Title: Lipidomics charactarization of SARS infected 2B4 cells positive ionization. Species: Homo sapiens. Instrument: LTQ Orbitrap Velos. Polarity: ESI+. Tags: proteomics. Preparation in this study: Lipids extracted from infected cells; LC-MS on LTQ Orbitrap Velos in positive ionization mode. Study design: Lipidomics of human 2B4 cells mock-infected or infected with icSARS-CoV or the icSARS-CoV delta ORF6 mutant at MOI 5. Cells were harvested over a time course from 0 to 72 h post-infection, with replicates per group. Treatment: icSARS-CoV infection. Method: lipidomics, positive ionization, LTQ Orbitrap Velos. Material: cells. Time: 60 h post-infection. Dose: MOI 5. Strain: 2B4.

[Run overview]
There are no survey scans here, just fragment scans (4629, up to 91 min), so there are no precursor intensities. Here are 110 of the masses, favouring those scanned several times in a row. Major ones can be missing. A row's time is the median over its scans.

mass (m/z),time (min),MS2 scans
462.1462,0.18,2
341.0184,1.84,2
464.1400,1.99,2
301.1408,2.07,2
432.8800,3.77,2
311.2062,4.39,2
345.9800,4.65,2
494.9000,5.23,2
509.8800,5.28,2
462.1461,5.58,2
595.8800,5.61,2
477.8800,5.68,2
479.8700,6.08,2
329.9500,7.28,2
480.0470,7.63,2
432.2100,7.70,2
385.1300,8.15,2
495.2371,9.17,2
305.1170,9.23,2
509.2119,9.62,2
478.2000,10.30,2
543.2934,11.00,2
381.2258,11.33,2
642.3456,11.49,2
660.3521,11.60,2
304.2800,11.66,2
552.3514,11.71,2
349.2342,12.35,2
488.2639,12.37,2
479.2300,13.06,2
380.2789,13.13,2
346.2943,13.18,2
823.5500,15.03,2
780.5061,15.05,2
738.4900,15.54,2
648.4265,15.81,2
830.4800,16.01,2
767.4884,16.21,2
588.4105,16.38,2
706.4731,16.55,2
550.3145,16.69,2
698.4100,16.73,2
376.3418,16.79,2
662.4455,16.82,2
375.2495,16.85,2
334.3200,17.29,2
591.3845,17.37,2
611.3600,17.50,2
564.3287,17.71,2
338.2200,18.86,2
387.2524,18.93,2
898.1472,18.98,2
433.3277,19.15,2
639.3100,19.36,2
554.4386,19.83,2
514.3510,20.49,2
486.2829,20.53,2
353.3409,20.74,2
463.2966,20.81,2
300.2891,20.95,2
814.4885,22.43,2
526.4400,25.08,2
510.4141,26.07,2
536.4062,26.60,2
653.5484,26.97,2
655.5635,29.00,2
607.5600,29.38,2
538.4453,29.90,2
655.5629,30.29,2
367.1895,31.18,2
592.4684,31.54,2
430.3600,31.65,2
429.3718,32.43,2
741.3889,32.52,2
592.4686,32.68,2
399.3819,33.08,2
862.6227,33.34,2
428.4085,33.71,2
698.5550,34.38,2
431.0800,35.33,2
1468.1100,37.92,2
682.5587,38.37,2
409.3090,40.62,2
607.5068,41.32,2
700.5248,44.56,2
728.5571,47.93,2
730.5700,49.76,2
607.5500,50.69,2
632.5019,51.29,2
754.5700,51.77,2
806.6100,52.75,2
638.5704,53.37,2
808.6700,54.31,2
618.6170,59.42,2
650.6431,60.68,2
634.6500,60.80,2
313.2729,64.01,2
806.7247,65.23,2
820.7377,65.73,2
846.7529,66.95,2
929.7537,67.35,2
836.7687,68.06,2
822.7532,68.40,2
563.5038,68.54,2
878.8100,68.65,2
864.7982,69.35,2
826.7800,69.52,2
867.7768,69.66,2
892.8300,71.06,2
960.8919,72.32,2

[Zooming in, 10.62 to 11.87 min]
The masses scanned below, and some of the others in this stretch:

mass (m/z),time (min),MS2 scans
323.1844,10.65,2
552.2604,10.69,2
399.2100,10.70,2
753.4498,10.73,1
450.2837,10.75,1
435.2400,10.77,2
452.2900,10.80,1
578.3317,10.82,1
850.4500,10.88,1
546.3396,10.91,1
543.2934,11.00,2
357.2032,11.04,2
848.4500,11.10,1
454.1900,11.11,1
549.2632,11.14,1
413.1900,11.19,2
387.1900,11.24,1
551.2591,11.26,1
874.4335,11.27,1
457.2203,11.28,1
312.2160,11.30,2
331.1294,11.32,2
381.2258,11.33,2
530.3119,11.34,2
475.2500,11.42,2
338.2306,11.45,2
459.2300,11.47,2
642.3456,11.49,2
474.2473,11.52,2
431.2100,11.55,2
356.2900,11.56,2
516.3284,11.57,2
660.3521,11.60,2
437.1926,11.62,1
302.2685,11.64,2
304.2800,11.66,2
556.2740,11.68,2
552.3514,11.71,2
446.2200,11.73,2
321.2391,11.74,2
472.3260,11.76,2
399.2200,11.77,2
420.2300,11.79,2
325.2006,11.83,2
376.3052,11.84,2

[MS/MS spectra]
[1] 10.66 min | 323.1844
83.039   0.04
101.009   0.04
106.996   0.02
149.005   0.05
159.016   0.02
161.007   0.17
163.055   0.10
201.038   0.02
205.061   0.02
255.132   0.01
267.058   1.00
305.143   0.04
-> Tentative composition C18H27O5+. This scan alone may not settle the call. Much of the strong signal is not assigned to this ion.

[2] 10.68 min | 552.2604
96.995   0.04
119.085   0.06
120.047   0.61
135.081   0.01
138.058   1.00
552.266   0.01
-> Tentative formulas, best first: C28H42NO8S+ 0.64. If C28H42NO8S+: fragment formulas: 138.058 C4H12NO2S+, 120.047 C4H10NOS+, 119.085 C9H11+.

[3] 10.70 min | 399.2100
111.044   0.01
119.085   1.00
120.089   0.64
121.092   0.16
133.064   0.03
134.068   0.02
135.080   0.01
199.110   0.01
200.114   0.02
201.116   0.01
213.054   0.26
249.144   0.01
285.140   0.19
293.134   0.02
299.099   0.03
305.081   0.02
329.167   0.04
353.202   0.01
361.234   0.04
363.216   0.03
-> Tentative formulas, best first: C19H31N2O7+ 0.19. Small ions: 119.085 C9H11+.

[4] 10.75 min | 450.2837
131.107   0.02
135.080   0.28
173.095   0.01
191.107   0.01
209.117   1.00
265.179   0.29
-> Composition C25H40NO6+; not identified further. Likely class: Benzene and substituted derivatives.
Peak formulas, by exact mass:
- 135.080: C9H11O+
- 209.117: C12H17O3+
- 265.179: C16H25O3+ (C9H15NO3 lost)

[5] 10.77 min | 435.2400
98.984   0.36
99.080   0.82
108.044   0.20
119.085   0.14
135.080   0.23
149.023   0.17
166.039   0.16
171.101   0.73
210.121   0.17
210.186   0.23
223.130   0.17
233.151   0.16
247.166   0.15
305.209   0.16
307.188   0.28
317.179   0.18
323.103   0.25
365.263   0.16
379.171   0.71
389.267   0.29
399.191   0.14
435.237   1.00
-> Small ions: 119.085 C9H11+, 108.044 C6H6NO+, 99.080 C6H11O+.

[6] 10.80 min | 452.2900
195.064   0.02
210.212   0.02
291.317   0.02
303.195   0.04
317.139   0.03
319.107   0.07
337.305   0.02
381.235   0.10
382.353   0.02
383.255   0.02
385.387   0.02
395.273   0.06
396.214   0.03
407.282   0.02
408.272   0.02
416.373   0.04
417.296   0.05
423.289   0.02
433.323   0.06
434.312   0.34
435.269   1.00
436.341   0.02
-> Tentative composition C25H40NO6+. The selected precursor is its M+2 isotope peak.

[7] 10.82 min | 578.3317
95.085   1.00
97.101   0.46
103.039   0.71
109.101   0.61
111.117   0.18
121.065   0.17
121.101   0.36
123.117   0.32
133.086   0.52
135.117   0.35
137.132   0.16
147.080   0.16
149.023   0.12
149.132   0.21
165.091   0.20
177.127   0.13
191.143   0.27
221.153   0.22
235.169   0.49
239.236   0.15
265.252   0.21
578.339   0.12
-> Tentative formulas, best first: C31H48NO9+ 0.77. If C31H48NO9+: assigned product ions: 265.252 C18H33O+, 239.236 C16H31O+, 235.169 C15H23O2+, 221.153 C14H21O2+, 191.143 C13H19O+, 177.127 C12H17O+, 165.091 C10H13O2+, 149.132 C11H17+, 149.023 C8H5O3+, 147.080 C10H11O+, 137.132 C10H17+, 135.117 C10H15+, 123.117 C9H15+, 121.101 C9H13+, 121.065 C8H9O+, 111.117 C8H15+, 109.101 C8H13+, 103.039 C4H7O3+, 97.101 C7H13+, 95.085 C7H11+.

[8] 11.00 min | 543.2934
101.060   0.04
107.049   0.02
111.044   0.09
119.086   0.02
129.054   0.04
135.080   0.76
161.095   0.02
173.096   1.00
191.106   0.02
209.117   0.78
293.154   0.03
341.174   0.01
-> Tentative composition C31H43O8+.
Peak formulas, by exact mass:
- 111.044: C6H7O2+
- 129.054: C6H9O3+
- 135.080: C9H11O+
- 173.096: C12H13O+
- 209.117: C12H17O3+

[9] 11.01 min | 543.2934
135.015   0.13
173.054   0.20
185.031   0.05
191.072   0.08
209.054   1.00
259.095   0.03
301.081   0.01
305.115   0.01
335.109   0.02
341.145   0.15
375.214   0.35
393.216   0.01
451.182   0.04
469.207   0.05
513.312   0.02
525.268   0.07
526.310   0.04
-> Tentative composition C31H43O8+. This scan alone may not settle the call. Much of the strong signal is not assigned to this ion.

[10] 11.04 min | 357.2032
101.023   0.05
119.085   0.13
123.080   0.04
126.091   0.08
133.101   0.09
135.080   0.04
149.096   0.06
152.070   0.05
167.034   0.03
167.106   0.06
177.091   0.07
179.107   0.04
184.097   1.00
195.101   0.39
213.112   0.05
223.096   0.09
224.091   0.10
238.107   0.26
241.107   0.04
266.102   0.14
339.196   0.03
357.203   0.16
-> Small ions: 152.070 C8H10NO2+, 149.096 C10H13O+, 133.101 C10H13+, 126.091 C7H12NO+, 119.085 C9H11+.

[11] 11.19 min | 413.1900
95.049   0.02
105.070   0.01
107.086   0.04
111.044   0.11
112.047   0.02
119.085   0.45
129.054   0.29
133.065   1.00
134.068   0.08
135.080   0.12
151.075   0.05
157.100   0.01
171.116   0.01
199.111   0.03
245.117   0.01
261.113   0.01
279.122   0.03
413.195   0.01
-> Tentative formulas, best first: C19H29N2O8+ 0.31. Small ions: 135.080 C9H11O+, 129.054 C6H9O3+, 119.085 C9H11+, 111.044 C6H7O2+.

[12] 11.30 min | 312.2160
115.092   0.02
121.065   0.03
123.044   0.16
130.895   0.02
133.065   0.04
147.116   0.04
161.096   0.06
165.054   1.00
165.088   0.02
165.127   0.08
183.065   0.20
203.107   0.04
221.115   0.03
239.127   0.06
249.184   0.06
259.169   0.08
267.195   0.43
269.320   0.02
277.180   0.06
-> C17H30NO4+; most likely C17H26O4 as [M+NH4]+. No structure assigned.
Peak formulas, by exact mass:
- 123.044: C7H7O2+ (C10H23NO2 lost)
- 161.096: C11H13O+
- 165.054: C9H9O3+
- 165.127: C11H17O+ (C6H13NO3 lost)
- 183.065: C9H11O4+ (C8H19N lost)
- 239.127: C13H19O4+ (C4H11N lost)
- 249.184: C16H25O2+ (CH5NO2 lost)
- 259.169: C17H23O2+ (2 H2O + NH3 lost)
- 267.195: C16H27O3+ (CH3NO lost)
- 277.180: C17H25O3+ (H2O + NH3 lost)

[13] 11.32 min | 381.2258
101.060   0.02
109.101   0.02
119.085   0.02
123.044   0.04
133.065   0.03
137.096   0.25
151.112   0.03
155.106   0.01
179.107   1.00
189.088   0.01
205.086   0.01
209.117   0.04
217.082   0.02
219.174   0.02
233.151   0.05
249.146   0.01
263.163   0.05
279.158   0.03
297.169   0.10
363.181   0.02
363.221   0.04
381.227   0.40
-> Tentative composition C21H33O6+.
Peak formulas, by exact mass:
- 123.044: C7H7O2+
- 137.096: C9H13O+
- 179.107: C11H15O2+
- 209.117: C12H17O3+ (C9H16O3 lost)
- 263.163: C16H23O3+ (C5H10O3 lost)
- 297.169: C16H25O5+ (C5H8O lost)
- 381.227: C21H33O6+ (precursor)

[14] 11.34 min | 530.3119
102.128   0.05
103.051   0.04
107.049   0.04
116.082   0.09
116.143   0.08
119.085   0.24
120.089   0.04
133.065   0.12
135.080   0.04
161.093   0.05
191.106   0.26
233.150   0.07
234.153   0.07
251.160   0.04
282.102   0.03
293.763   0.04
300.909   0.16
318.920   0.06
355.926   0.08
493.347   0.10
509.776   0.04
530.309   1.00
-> Small ions: 119.085 C9H11+, 116.143 C7H18N+, 116.082 C4H10N3O+, 107.049 C7H7O+, 102.128 C6H16N+.

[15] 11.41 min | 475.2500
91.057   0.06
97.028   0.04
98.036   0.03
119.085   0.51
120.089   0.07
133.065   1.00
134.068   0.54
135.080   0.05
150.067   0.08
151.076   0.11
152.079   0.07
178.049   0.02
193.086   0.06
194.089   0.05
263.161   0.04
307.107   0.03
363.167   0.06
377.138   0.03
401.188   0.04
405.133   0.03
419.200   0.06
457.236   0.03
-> Small ions: 151.076 C9H11O2+, 119.085 C9H11+.

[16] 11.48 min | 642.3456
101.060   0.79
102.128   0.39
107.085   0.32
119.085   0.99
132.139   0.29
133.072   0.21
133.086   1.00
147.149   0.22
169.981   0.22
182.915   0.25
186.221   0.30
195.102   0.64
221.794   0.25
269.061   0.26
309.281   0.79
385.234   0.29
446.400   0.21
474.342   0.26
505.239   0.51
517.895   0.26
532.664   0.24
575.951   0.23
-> Small ions: 147.149 C7H19N2O+, 133.086 C6H13O3+, 132.139 C7H18NO+, 119.085 C9H11+, 102.128 C6H16N+, 101.060 C5H9O2+. Often a marker: 133.086 (polyethylene glycol unit); isomers are possible.

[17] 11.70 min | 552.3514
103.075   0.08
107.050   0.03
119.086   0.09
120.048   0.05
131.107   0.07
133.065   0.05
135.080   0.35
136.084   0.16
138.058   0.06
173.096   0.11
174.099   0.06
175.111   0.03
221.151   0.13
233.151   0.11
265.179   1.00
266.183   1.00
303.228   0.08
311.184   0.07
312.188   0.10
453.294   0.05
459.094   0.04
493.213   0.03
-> Small ions: 135.080 C9H11O+, 131.107 C7H15O2+, 119.086 C9H11+, 103.075 C5H11O2+.

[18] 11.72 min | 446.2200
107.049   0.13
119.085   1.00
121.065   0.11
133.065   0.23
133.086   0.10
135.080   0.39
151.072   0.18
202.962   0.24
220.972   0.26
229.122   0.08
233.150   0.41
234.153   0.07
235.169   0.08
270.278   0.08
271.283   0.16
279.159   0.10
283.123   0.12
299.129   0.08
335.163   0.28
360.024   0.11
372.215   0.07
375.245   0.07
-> Small ions: 135.080 C9H11O+, 133.086 C6H13O3+, 121.065 C8H9O+, 119.085 C9H11+, 107.049 C7H7O+.

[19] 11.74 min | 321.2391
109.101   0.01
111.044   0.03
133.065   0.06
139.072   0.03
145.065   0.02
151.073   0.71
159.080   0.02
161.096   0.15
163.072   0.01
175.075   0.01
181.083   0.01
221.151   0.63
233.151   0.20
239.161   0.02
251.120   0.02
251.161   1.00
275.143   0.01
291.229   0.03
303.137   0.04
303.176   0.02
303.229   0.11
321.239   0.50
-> Tentative composition C18H34NaO3+. This spectrum alone may not be enough to confirm it.
Peak formulas, by exact mass:
- 151.073: C7H12NaO2+ (C11H22O lost)
- 221.151: C12H22NaO2+ (C6H12O lost)
- 233.151: C13H22NaO2+ (C5H12O lost)
- 251.161: C13H24NaO3+ (C5H10 lost)
- 303.229: C18H32NaO2+ (H2O lost)
- 321.239: C18H34NaO3+ (precursor)

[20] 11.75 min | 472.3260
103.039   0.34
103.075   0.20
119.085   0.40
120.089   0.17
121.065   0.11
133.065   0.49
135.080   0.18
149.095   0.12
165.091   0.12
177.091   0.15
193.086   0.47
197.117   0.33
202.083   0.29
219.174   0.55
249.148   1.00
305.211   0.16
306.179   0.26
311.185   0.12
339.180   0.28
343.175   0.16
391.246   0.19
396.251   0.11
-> Tentative composition C25H46NO7+. This spectrum alone may not be enough to confirm it.
Peak formulas, by exact mass:
- 103.039: C4H7O3+
- 103.075: C5H11O2+
- 119.085: C9H11+
- 121.065: C8H9O+
- 133.065: C9H9O+
- 135.080: C9H11O+
- 149.095: C10H13O+
- 165.091: C10H13O2+
- 177.091: C11H13O2+
- 193.086: C11H13O3+
- 197.117: C11H17O3+
- 219.174: C15H23O+
- 249.148: C15H21O3+
- 311.185: C17H27O5+ (C8H19NO2 lost)
- 343.175: C17H27O7+ (C8H19N lost)
- 396.251: C22H36O6+•
Ranked candidates for C25H42O7 [M+NH4]+:
- CCCCCCCCCc1ccc(OCCOCCOCCOCCOCC(=O)O)cc1: 11%
- other: 89%

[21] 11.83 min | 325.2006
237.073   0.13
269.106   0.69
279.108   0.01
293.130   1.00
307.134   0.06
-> Tentative composition C18H29O5+. This scan alone may not settle the call. Much of the strong signal is not assigned to this ion.

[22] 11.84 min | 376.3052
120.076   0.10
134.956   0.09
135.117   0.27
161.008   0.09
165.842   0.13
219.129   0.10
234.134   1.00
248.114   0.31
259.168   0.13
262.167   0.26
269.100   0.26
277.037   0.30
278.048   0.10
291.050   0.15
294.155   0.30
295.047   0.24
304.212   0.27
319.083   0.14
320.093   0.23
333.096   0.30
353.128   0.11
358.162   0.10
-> Tentative composition C20H42NO5+. This scan alone may not settle the call.

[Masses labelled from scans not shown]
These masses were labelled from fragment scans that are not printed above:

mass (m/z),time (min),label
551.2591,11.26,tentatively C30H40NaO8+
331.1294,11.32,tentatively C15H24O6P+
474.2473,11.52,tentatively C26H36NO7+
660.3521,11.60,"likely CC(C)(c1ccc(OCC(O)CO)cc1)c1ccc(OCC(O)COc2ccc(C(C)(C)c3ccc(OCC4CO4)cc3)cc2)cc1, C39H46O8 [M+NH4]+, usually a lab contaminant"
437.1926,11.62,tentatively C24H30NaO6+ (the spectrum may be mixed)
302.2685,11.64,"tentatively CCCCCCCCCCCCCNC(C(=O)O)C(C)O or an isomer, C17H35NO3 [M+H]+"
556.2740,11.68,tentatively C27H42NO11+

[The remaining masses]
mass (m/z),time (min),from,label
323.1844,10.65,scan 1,tentatively C18H27O5+ (the spectrum may be mixed)
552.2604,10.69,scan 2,not assigned
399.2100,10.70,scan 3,not assigned
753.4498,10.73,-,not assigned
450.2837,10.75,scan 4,C25H40NO6+
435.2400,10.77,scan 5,not assigned
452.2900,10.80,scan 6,perhaps an isotope peak of C25H40NO6+
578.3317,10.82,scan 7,not assigned
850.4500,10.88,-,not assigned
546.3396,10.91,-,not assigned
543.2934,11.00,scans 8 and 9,tentatively C31H43O8+
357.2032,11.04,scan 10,not assigned
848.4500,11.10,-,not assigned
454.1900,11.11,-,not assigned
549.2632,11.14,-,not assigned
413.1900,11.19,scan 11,not assigned
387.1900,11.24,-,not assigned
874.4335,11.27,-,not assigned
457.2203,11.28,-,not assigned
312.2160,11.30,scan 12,probably C17H26O4 [M+NH4]+
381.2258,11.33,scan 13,tentatively C21H33O6+
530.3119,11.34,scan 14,not assigned
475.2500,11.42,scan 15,not assigned
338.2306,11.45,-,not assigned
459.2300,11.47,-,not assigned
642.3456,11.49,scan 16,not assigned
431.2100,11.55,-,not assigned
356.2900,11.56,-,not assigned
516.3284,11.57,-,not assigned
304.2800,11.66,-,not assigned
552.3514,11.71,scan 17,not assigned
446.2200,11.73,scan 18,not assigned
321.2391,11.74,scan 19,tentatively C18H34NaO3+
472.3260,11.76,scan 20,tentatively C25H46NO7+
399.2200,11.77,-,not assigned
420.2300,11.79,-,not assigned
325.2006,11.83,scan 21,tentatively C18H29O5+ (the spectrum may be mixed)
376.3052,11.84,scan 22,tentatively C20H42NO5+